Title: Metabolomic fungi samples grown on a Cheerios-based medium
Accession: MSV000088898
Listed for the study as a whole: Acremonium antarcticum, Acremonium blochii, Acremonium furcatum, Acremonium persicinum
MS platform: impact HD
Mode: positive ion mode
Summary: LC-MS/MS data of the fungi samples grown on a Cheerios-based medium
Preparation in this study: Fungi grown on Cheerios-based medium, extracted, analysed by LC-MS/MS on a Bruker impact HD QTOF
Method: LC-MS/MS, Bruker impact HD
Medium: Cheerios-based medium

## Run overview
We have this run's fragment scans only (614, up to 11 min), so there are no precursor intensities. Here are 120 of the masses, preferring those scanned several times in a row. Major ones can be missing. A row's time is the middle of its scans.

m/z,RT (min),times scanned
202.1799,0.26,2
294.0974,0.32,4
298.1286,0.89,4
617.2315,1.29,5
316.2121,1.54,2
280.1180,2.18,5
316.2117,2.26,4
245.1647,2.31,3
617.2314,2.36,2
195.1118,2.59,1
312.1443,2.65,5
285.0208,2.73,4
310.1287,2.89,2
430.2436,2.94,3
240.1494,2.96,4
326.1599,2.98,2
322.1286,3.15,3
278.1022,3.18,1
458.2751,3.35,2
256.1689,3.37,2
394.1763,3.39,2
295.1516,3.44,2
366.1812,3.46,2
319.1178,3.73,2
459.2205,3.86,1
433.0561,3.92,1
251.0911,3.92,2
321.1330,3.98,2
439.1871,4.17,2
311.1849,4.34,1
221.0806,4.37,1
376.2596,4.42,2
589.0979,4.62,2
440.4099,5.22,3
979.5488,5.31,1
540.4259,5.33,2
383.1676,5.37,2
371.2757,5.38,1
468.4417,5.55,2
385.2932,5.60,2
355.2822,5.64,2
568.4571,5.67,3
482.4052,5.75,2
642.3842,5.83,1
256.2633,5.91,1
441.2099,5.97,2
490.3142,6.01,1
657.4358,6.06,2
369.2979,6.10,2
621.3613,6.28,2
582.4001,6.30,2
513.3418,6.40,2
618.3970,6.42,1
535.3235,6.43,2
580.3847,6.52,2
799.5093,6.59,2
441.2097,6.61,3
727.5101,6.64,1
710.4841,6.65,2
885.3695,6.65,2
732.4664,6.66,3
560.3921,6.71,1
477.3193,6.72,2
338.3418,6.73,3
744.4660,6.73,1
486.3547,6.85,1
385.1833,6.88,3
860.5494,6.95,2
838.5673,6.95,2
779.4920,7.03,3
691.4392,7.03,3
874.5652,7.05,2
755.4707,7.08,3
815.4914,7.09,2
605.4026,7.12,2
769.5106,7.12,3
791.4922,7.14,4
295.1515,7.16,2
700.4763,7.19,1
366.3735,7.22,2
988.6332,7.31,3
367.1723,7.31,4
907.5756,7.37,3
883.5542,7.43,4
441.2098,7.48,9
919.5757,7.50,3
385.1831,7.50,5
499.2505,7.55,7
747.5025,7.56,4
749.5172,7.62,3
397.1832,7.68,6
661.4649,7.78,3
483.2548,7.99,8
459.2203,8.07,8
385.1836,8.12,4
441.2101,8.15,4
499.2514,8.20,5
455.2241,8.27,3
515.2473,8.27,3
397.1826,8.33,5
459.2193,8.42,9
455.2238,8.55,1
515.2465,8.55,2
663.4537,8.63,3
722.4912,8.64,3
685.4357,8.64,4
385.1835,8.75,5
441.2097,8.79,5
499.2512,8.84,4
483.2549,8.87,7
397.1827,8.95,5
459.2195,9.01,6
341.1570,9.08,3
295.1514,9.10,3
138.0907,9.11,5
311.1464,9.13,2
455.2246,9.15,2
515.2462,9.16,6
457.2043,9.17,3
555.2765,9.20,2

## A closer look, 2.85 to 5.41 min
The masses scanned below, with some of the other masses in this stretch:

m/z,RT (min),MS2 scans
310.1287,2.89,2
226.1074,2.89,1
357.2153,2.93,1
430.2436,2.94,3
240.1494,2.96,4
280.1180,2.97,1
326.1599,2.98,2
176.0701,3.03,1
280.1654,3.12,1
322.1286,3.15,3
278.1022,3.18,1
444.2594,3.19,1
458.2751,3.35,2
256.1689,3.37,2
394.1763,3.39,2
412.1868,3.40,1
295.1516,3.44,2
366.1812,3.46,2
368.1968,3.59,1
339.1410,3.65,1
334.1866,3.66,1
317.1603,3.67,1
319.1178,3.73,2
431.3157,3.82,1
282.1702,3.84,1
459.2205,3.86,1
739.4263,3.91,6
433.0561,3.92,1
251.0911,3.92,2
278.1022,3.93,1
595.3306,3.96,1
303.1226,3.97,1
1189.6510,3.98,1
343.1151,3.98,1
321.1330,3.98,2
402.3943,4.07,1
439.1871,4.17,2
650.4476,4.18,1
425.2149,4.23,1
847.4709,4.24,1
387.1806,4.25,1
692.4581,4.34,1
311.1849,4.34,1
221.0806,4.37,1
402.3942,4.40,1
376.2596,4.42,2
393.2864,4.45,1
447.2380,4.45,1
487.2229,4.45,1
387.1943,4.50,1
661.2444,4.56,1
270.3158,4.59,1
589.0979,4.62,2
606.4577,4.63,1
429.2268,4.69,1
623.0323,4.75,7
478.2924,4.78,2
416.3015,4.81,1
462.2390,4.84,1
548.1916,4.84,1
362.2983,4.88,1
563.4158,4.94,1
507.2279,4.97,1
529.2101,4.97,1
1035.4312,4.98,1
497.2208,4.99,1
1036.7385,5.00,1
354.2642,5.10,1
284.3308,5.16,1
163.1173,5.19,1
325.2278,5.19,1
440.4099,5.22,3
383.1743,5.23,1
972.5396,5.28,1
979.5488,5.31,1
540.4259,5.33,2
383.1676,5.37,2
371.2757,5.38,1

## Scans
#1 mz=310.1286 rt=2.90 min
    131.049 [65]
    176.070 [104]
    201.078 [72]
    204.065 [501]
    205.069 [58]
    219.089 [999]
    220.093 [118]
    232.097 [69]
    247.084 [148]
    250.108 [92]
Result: Ion formula probably C15H20NO6+.
Peak formulas, by exact mass: 131.049 C9H7O+ (C6H13NO5 lost); 176.070 C10H10NO2+ (C5H10O4 lost); 204.065 C11H10NO3+ (C4H10O3 lost); 219.089 C12H13NO3+•; 232.097 C13H14NO3+ (C2H6O3 lost)

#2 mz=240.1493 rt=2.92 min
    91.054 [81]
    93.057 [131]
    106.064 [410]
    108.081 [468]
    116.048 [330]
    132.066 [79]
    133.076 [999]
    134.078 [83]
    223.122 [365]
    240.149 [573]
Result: Tentative: Ditolylguanidine (C15H17N3, [M+H]+), Cc1ccccc1N=C(N)Nc1ccccc1C, or a close isomer.
Peak formulas, by exact mass: 91.054 C7H7+ (C8H11N3 lost); 93.057 C6H7N+•; 106.064 C7H8N+ (C8H10N2 lost); 108.081 C7H10N+ (C8H8N2 lost); 116.048 C8H6N+ (C7H12N2 lost); 133.076 C8H9N2+ (C7H9N lost); 223.122 C15H15N2+ (NH3 lost); 240.149 C15H18N3+ precursor

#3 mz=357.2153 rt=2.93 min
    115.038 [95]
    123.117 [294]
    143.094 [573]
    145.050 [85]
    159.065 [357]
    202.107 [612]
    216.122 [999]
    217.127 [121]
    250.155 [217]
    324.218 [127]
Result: Likely magnesium adduct ion: MgC17H34N2O2Cl+.

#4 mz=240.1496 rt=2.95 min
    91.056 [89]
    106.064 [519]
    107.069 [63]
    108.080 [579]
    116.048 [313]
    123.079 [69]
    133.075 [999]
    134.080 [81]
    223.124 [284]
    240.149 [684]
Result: [M+H]+, C15H17N3, Cc1ccccc1N=C(N)Nc1ccccc1C, Ditolylguanidine [level 2].
Peak formulas, by exact mass: 106.064 C7H8N+ (C8H10N2 lost); 108.080 C7H10N+ (C8H8N2 lost); 116.048 C8H6N+ (C7H12N2 lost); 133.075 C8H9N2+ (C7H9N lost); 240.149 C15H18N3+ precursor

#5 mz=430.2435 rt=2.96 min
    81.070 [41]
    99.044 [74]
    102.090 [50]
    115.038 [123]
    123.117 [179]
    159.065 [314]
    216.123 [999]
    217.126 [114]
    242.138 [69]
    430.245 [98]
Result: Likely COC(=O)CCC(=O)OCCN1C(C)(C)CC(OC(=O)CCC(=O)OC)CC1(C)C (C21H35NO8, [M+H]+).
Chance of each structure for C21H35NO8 [M+H]+: COC(=O)CCC(=O)OCCN1C(C)(C)CC(OC(=O)CCC(=O)OC)CC1(C)C 0.78; other 0.22
Peak formulas, by exact mass: 81.070 C6H9+; 99.044 C5H7O2+; 102.090 C5H12NO+; 115.038 C5H7O3+; 123.117 C9H15+; 159.065 C7H11O4+; 216.123 C10H18NO4+; 242.138 C12H20NO4+ (C9H16O4 lost); 430.245 C21H36NO8+ precursor

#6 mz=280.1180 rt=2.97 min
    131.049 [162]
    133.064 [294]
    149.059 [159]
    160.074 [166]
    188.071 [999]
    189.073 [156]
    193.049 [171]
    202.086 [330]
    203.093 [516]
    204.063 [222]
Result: Ion formula probably C14H18NO5+.
Chance of each structure for C14H17NO5 [M+H]+: C=C1C(O)C2(C(=O)N1OC)C(=CCC)C=CC(=O)C2O 0.19; CCC=C1C=CC(=O)C(O)C12C(=O)N(OC)C1(C)OC21 0.03; other 0.78
Peak formulas, by exact mass: 131.049 C9H7O+ (C5H11NO4 lost); 133.064 C9H9O+ (C5H9NO4 lost); 149.059 C9H9O2+ (C5H9NO3 lost); 188.071 C11H10NO2+ (C3H8O3 lost); 193.049 C10H9O4+ (C4H9NO lost); 202.086 C12H12NO2+ (C2H6O3 lost); 203.093 C12H13NO2+•

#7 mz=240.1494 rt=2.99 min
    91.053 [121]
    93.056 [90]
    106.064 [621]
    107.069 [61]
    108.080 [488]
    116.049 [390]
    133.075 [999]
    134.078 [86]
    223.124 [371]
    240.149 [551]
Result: [M+H]+ of Ditolylguanidine (C15H17N3); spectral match. Cc1ccccc1N=C(N)Nc1ccccc1C.
Peak formulas, by exact mass: 91.053 C7H7+ (C8H11N3 lost); 106.064 C7H8N+ (C8H10N2 lost); 108.080 C7H10N+ (C8H8N2 lost); 116.049 C8H6N+ (C7H12N2 lost); 133.075 C8H9N2+ (C7H9N lost); 240.149 C15H18N3+ precursor

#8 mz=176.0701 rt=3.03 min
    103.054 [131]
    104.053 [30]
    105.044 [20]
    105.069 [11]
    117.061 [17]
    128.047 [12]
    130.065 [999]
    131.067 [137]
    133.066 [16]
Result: Likely Indole-3-acetic acid, O=C(O)Cc1c[nH]c2ccccc12 (C10H9NO2, [M+H]+).
Chance of each structure for C10H9NO2 [M+H]+: Indole-3-acetic acid, O=C(O)Cc1c[nH]c2ccccc12 0.71; other 0.29
Peak formulas, by exact mass: 103.054 C8H7+ (C2H3NO2 lost); 130.065 C9H8N+ indolylmethyl (quinolinium)

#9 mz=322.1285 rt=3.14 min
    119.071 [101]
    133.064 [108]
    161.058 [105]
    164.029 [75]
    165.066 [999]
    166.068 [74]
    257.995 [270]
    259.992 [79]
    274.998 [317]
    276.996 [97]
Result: Ion formula probably C16H20NO6+. The call may need more than this one scan. Much of the strong signal is not assigned to this ion.

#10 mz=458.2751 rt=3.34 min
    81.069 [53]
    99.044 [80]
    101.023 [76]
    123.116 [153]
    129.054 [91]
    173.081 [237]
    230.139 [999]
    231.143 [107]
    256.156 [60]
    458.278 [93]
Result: Likely formula C23H39NO8 ([M+H]+, ion C23H40NO8+). Likely class: Carboxylic acids and derivatives.
Chance of each structure for C23H39NO8 [M+H]+: CCOC(=O)CCC(=O)OCCN1C(C)(C)CC(OC(=O)CCC(=O)OCC)CC1(C)C (in silico) 0.22; other 0.78
Peak formulas, by exact mass: 81.069 C6H9+; 99.044 C5H7O2+; 101.023 C4H5O3+; 123.116 C9H15+; 129.054 C6H9O3+; 173.081 C8H13O4+; 230.139 C11H20NO4+; 458.278 C23H40NO8+ precursor

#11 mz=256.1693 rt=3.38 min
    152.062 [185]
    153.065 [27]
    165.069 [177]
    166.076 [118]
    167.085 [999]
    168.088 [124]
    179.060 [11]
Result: Composition C17H22NO+; not identified further. Likely class: Benzene and substituted derivatives.
Peak formulas, by exact mass: 152.062 C12H8+•; 166.076 C13H10+•; 167.085 C13H11+ (C4H11NO lost)

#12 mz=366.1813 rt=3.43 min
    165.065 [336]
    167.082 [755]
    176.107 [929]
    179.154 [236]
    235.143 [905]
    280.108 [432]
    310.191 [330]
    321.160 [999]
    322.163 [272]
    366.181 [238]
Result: [M+H]+ of Brevianamide A (C21H23N3O3); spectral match. CC1(C)C2CC34CCCN3C(=O)C2(CC12Nc1ccccc1C2=O)NC4=O.
Peak formulas, by exact mass: 165.065 C8H9N2O2+; 167.082 C8H11N2O2+ (C13H13NO lost); 176.107 C11H14NO+ (C10H10N2O2 lost); 179.154 C11H19N2+ (C10H5NO3 lost); 235.143 C13H19N2O2+ (C8H5NO lost); 310.191 C19H24N3O+ (C2O2 lost); 366.181 C21H24N3O3+ precursor

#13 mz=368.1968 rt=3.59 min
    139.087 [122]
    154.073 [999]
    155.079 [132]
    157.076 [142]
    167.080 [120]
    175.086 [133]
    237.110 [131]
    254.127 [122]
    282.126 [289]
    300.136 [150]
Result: Composition C21H26N3O3+; not identified further.
Peak formulas, by exact mass: 139.087 C7H11N2O+; 154.073 C7H10N2O2+•; 157.076 C10H9N2+; 167.080 C8H11N2O2+; 175.086 C10H11N2O+ (C11H15NO2 lost); 237.110 C11H15N3O3+•; 254.127 C15H16N3O+ (C6H10O2 lost)

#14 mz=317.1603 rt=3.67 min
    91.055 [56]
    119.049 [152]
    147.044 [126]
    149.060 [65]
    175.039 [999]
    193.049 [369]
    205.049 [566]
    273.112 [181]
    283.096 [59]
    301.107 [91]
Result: Ion formula probably C16H21N4O3+. The call may need more than this one scan.
Peak formulas, by exact mass: 119.049 C8H7O+ (C8H14N4O2 lost); 147.044 C9H7O2+ (C7H14N4O lost); 149.060 C9H9O2+ (C7H12N4O lost); 175.039 C10H7O3+ (C6H14N4 lost)

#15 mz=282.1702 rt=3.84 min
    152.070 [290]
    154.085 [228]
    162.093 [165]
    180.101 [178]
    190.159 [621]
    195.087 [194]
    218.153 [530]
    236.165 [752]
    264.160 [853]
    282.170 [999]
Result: Composition C15H24NO4+; not identified further.

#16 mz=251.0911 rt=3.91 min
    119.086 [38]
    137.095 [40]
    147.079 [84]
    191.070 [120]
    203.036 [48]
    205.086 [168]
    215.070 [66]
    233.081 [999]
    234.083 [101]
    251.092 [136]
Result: Best structure, with high confidence: Citrinin, CC1=C2C(=COC(C)C2C)C(=O)C(C(=O)O)=C1O (C13H14O5, [M+H]+).
Chance of each structure for C13H14O5 [M+H]+: Citrinin, CC1=C2C(=COC(C)C2C)C(=O)C(C(=O)O)=C1O 0.98; other 0.02
Peak formulas, by exact mass: 137.095 C9H13O+ (C4H2O4 lost); 147.079 C10H11O+ (C3H4O4 lost); 191.070 C11H11O3+ (C2H4O2 lost); 205.086 C12H13O3+ (CH2O2 lost); 215.070 C13H11O3+ (2 H2O lost); 233.081 C13H13O4+ (H2O lost); 251.092 C13H15O5+ precursor

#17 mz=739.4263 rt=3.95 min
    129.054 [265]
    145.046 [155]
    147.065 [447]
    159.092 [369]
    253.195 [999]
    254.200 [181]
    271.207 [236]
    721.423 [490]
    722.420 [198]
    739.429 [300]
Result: Likely formula C39H62O13 ([M+H]+, ion C39H63O13+).
Chance of each structure for C39H62O13 [M+H]+: Sansevierin a, CC1CCC2(OC1)OC1CC3C4C(O)C=C5CC(OC6OC(CO)C(O)C(O)C6OC6OC(C)C(O)C(O)C6O)CCC5(C)C4CCC3(C)C1C2C 0.05; CC1OC(OC2C(OC3CCC4(C)C(=CCC5C4CCC4(C)C5CC5OC6(CCC(CO)CO6)C(C)C54)C3)OC(CO)C(O)C2O)C(O)C(O)C1O 0.04; CC1OC(OC2C(OC3CCC4(C)C(=CCC5C4CCC4(C)C5CC5OC6(CCC(C)(CO)O6)C(C)C54)C3)OC(CO)C(O)C2O)C(O)C(O)C1O 0.03; other 0.88
Peak formulas, by exact mass: 129.054 C6H9O3+; 147.065 C6H11O4+; 253.195 C19H25+; 722.420 C39H62O12+•; 739.429 C39H63O13+ precursor

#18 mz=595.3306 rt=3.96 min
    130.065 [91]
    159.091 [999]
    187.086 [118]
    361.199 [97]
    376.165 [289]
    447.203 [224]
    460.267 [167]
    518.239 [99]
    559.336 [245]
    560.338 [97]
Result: Fragments with one fitting formula: 159.091 C10H11N2+, 130.065 C9H8N+.

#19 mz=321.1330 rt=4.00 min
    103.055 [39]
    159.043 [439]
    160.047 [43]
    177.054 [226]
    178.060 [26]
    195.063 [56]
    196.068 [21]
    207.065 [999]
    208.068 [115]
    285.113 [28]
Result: Level 2: mycophenolic acid | C17H20O6 | [M+H]+ | COc1c(C)c2c(c(O)c1CC=C(C)CCC(=O)O)C(=O)OC2.
Peak formulas, by exact mass: 159.043 C10H7O2+ (C7H14O4 lost); 177.054 C10H9O3+ (C7H12O3 lost); 207.065 C11H11O4+ (C6H10O2 lost)

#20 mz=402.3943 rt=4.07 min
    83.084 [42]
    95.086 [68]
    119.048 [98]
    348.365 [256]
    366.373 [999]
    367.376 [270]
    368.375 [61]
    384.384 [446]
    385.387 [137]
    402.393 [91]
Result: Likely formula C24H51NO3 ([M+H]+, ion C24H52NO3+).

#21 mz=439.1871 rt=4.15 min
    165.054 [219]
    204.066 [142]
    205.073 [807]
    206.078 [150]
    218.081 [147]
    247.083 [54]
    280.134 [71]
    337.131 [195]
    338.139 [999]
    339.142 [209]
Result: Putatively Brasiliamide A (C24H26N2O6, [M+H]+): COc1cc(CC(=CNC(C)=O)N(CC(=O)Cc2ccccc2)C(C)=O)cc2c1OCO2.
Peak formulas, by exact mass: 165.054 C9H9O3+; 204.066 C11H10NO3+; 205.073 C11H11NO3+•; 218.081 C12H12NO3+; 338.139 C20H20NO4+ (C4H7NO2 lost)

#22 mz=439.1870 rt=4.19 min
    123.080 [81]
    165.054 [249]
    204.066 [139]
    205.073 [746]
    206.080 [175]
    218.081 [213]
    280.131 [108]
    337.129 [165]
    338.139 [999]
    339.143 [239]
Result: [M+H]+ of C24H26N2O6. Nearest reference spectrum Brasiliamide A, COc1cc(CC(=CNC(C)=O)N(CC(=O)Cc2ccccc2)C(C)=O)cc2c1OCO2; the fit is partial, so an isomer is as likely.
Peak formulas, by exact mass: 165.054 C9H9O3+; 205.073 C11H11NO3+•; 206.080 C11H12NO3+; 218.081 C12H12NO3+; 337.129 C20H19NO4+•; 338.139 C20H20NO4+ (C4H7NO2 lost)

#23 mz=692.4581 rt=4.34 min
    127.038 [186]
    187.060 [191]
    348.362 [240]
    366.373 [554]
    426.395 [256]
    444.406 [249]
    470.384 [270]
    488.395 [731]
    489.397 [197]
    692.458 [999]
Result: Fragments with one fitting formula: 127.038 C6H7O3+.

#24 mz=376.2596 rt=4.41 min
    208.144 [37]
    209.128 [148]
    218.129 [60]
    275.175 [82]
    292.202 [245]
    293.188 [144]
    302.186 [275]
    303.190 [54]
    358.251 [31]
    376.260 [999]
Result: Composition C21H34N3O3+; not identified further.
Peak formulas, by exact mass: 208.144 C11H18N3O+ (C10H16O2 lost); 209.128 C11H17N2O2+ (C10H17NO lost); 218.129 C12H16N3O+ (C9H18O2 lost); 275.175 C16H23N2O2+ (C5H11NO lost); 293.188 C19H23N3+•; 302.186 C17H24N3O2+ (C4H10O lost); 376.260 C21H34N3O3+ precursor

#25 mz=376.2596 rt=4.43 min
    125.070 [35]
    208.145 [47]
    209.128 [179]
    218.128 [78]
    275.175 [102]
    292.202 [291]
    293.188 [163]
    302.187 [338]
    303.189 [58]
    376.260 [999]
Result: Composition C21H34N3O3+; not identified further. Likely class: Benzene and substituted derivatives.
Peak formulas, by exact mass: 125.070 C6H9N2O+; 208.145 C11H18N3O+ (C10H16O2 lost); 209.128 C11H17N2O2+ (C10H17NO lost); 218.128 C12H16N3O+ (C9H18O2 lost); 275.175 C16H23N2O2+ (C5H11NO lost); 292.202 C18H28O3+•; 293.188 C19H23N3+•; 302.187 C19H26O3+•; 376.260 C21H34N3O3+ precursor

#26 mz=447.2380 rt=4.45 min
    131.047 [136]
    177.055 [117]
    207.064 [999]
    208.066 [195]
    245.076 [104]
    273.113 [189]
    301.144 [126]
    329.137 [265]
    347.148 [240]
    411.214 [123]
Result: Likely formula C25H34O7 ([M+H]+, ion C25H35O7+).
Peak formulas, by exact mass: 207.064 C11H11O4+; 329.137 C19H21O5+ (C6H14O2 lost); 347.148 C19H23O6+ (C6H12O lost); 411.214 C25H31O5+ (2 H2O lost)

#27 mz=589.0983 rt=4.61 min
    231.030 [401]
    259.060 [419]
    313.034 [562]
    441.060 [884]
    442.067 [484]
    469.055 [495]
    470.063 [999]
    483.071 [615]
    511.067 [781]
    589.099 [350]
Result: Composition C30H21O13+; not identified further.
Peak formulas, by exact mass: 259.060 C14H11O5+; 441.060 C25H13O8+ (C5H8O5 lost); 442.067 C25H14O8+•; 470.063 C26H14O9+•; 589.099 C30H21O13+ precursor

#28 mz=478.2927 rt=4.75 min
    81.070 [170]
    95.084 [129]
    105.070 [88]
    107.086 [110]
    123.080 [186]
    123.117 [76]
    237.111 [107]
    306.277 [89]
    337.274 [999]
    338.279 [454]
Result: LPE 18:2, C23H44NO7P, [M+H]+; lysophosphatidylethanolamine by its class-specific fragments. Double-bond position and branching are not determined.
Peak formulas, by exact mass: 81.070 C6H9+; 105.070 C8H9+; 107.086 C8H11+; 123.117 C9H15+; 237.111 C13H17O4+

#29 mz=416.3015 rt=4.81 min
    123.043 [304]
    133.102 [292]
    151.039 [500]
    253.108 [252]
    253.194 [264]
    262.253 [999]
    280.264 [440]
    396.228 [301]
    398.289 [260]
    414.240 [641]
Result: Mass differences fit H2O to 398.289.

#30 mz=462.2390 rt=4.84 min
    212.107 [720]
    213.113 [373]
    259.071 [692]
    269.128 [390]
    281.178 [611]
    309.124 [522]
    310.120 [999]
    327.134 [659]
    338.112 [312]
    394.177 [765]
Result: Likely formula C27H31N3O4 ([M+H]+, ion C27H32N3O4+).

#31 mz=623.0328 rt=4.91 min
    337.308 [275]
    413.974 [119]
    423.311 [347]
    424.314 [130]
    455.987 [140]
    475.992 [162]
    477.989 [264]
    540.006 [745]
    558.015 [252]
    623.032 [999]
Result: No annotation.

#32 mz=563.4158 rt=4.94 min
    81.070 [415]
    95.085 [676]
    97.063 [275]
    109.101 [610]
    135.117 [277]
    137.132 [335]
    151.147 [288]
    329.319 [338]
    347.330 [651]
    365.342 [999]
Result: Fragments with one fitting formula: 151.147 C11H19+, 137.132 C10H17+, 109.101 C8H13+, 95.085 C7H11+, 81.070 C6H9+.

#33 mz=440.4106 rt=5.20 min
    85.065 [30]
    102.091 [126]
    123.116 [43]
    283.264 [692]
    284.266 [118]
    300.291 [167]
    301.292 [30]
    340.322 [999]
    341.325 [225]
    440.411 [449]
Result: Ion formula probably C27H54NO3+. This scan alone may not settle the call.

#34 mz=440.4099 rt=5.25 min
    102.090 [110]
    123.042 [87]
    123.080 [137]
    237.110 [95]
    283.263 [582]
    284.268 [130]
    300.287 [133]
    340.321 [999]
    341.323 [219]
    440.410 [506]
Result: Ion formula probably C27H54NO3+. This scan alone may not settle the call.

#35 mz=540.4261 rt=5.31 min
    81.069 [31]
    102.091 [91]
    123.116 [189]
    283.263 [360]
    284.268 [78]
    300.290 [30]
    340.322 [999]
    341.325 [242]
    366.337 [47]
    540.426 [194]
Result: Composition C31H58NO6+; not identified further.

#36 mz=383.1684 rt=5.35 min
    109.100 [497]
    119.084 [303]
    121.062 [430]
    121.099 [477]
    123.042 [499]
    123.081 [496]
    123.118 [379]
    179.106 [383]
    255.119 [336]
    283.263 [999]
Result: Fragments with one fitting formula: 109.100 C8H13+.

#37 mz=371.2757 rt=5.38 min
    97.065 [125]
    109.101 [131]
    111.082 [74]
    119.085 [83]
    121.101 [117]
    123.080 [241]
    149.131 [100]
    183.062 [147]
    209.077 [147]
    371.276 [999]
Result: Fragments with one fitting formula: 119.085 C9H11+, 109.101 C8H13+, 97.065 C6H9O+.

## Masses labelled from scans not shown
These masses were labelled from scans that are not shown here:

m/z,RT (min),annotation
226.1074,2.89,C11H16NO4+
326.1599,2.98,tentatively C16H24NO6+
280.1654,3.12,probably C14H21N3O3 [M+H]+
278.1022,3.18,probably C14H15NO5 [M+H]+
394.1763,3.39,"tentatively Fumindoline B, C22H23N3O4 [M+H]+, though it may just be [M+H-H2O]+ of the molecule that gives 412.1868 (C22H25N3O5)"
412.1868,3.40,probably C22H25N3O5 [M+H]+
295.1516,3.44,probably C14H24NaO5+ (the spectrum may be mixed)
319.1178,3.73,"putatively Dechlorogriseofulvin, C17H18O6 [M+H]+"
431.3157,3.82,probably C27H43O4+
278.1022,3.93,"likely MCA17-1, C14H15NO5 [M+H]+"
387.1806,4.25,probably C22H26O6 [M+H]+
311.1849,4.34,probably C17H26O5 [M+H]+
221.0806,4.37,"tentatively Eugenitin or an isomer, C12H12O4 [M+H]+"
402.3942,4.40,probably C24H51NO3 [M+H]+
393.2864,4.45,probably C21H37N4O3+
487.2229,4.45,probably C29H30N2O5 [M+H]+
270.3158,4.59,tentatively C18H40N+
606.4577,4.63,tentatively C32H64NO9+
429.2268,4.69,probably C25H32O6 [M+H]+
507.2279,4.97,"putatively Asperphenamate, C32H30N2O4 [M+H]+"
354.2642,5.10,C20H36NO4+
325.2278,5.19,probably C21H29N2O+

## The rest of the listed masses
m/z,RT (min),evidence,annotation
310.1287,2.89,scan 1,tentatively C15H20NO6+
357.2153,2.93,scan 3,probably a magnesium adduct ion
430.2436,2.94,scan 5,"likely COC(=O)CCC(=O)OCCN1C(C)(C)CC(OC(=O)CCC(=O)OC)CC1(C)C, C21H35NO8 [M+H]+, usually a lab contaminant"
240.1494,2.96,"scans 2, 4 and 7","putatively Ditolylguanidine, C15H17N3 [M+H]+, usually a lab contaminant"
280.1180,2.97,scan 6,tentatively C14H18NO5+
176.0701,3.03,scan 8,"likely Indole-3-acetic acid, C10H9NO2 [M+H]+"
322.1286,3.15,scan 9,tentatively C16H20NO6+ (the spectrum may be mixed)
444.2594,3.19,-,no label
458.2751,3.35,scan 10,probably C23H39NO8 [M+H]+
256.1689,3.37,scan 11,C17H22NO+
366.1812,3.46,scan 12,"putatively Brevianamide A, C21H23N3O3 [M+H]+"
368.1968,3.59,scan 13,C21H26N3O3+
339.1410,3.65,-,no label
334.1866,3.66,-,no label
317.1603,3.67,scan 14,tentatively C16H21N4O3+
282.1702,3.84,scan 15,probably C15H24NO4+
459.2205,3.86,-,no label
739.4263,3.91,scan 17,probably C39H62O13 [M+H]+
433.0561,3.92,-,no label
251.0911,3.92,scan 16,"Citrinin, C13H14O5 [M+H]+"
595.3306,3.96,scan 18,no label
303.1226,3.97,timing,probably [M+H-H2O]+ of the molecule that gives 321.1330 (putatively mycophenolic acid)
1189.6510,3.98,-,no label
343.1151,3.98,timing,probably [M+Na]+ of the molecule that gives 321.1330 (putatively mycophenolic acid)
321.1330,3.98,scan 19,"putatively mycophenolic acid, C17H20O6 [M+H]+"
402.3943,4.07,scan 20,probably C24H51NO3 [M+H]+
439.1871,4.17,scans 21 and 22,"putatively Brasiliamide A, C24H26N2O6 [M+H]+"
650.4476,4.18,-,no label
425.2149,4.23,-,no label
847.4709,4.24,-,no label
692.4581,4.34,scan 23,no label
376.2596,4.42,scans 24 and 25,C21H34N3O3+
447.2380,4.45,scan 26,probably C25H34O7 [M+H]+
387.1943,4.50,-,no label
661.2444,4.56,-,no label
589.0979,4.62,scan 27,C30H21O13+
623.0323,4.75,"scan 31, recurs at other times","no label (perhaps background, or a peak's tail)"
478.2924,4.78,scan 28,"LPE 18:2, C23H44NO7P [M+H]+"
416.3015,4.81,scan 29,no label
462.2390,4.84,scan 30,probably C27H31N3O4 [M+H]+
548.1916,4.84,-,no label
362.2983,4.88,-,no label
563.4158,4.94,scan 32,no label
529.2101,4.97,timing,probably [M+Na]+ of the molecule that gives 507.2279 (putatively Asperphenamate)
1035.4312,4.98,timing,probably [2M+Na]+ of the molecule that gives 507.2279 (putatively Asperphenamate)
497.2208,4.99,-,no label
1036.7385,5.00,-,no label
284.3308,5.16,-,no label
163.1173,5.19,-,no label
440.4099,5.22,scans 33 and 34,tentatively C27H54NO3+
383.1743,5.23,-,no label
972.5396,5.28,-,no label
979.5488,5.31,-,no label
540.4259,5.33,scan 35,probably C31H58NO6+
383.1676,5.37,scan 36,no label
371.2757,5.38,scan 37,no label

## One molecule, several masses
- At 3.98 min, 3 masses probably come from one molecule, putatively mycophenolic acid (C17H20O6): 321.1330 [M+H]+, 343.1151 [M+Na]+ and 303.1226 [M+H-H2O]+.
- At 4.97 min, 3 masses probably come from one molecule, putatively Asperphenamate (C32H30N2O4): 507.2279 [M+H]+, 529.2101 [M+Na]+ and 1035.4312 [2M+Na]+.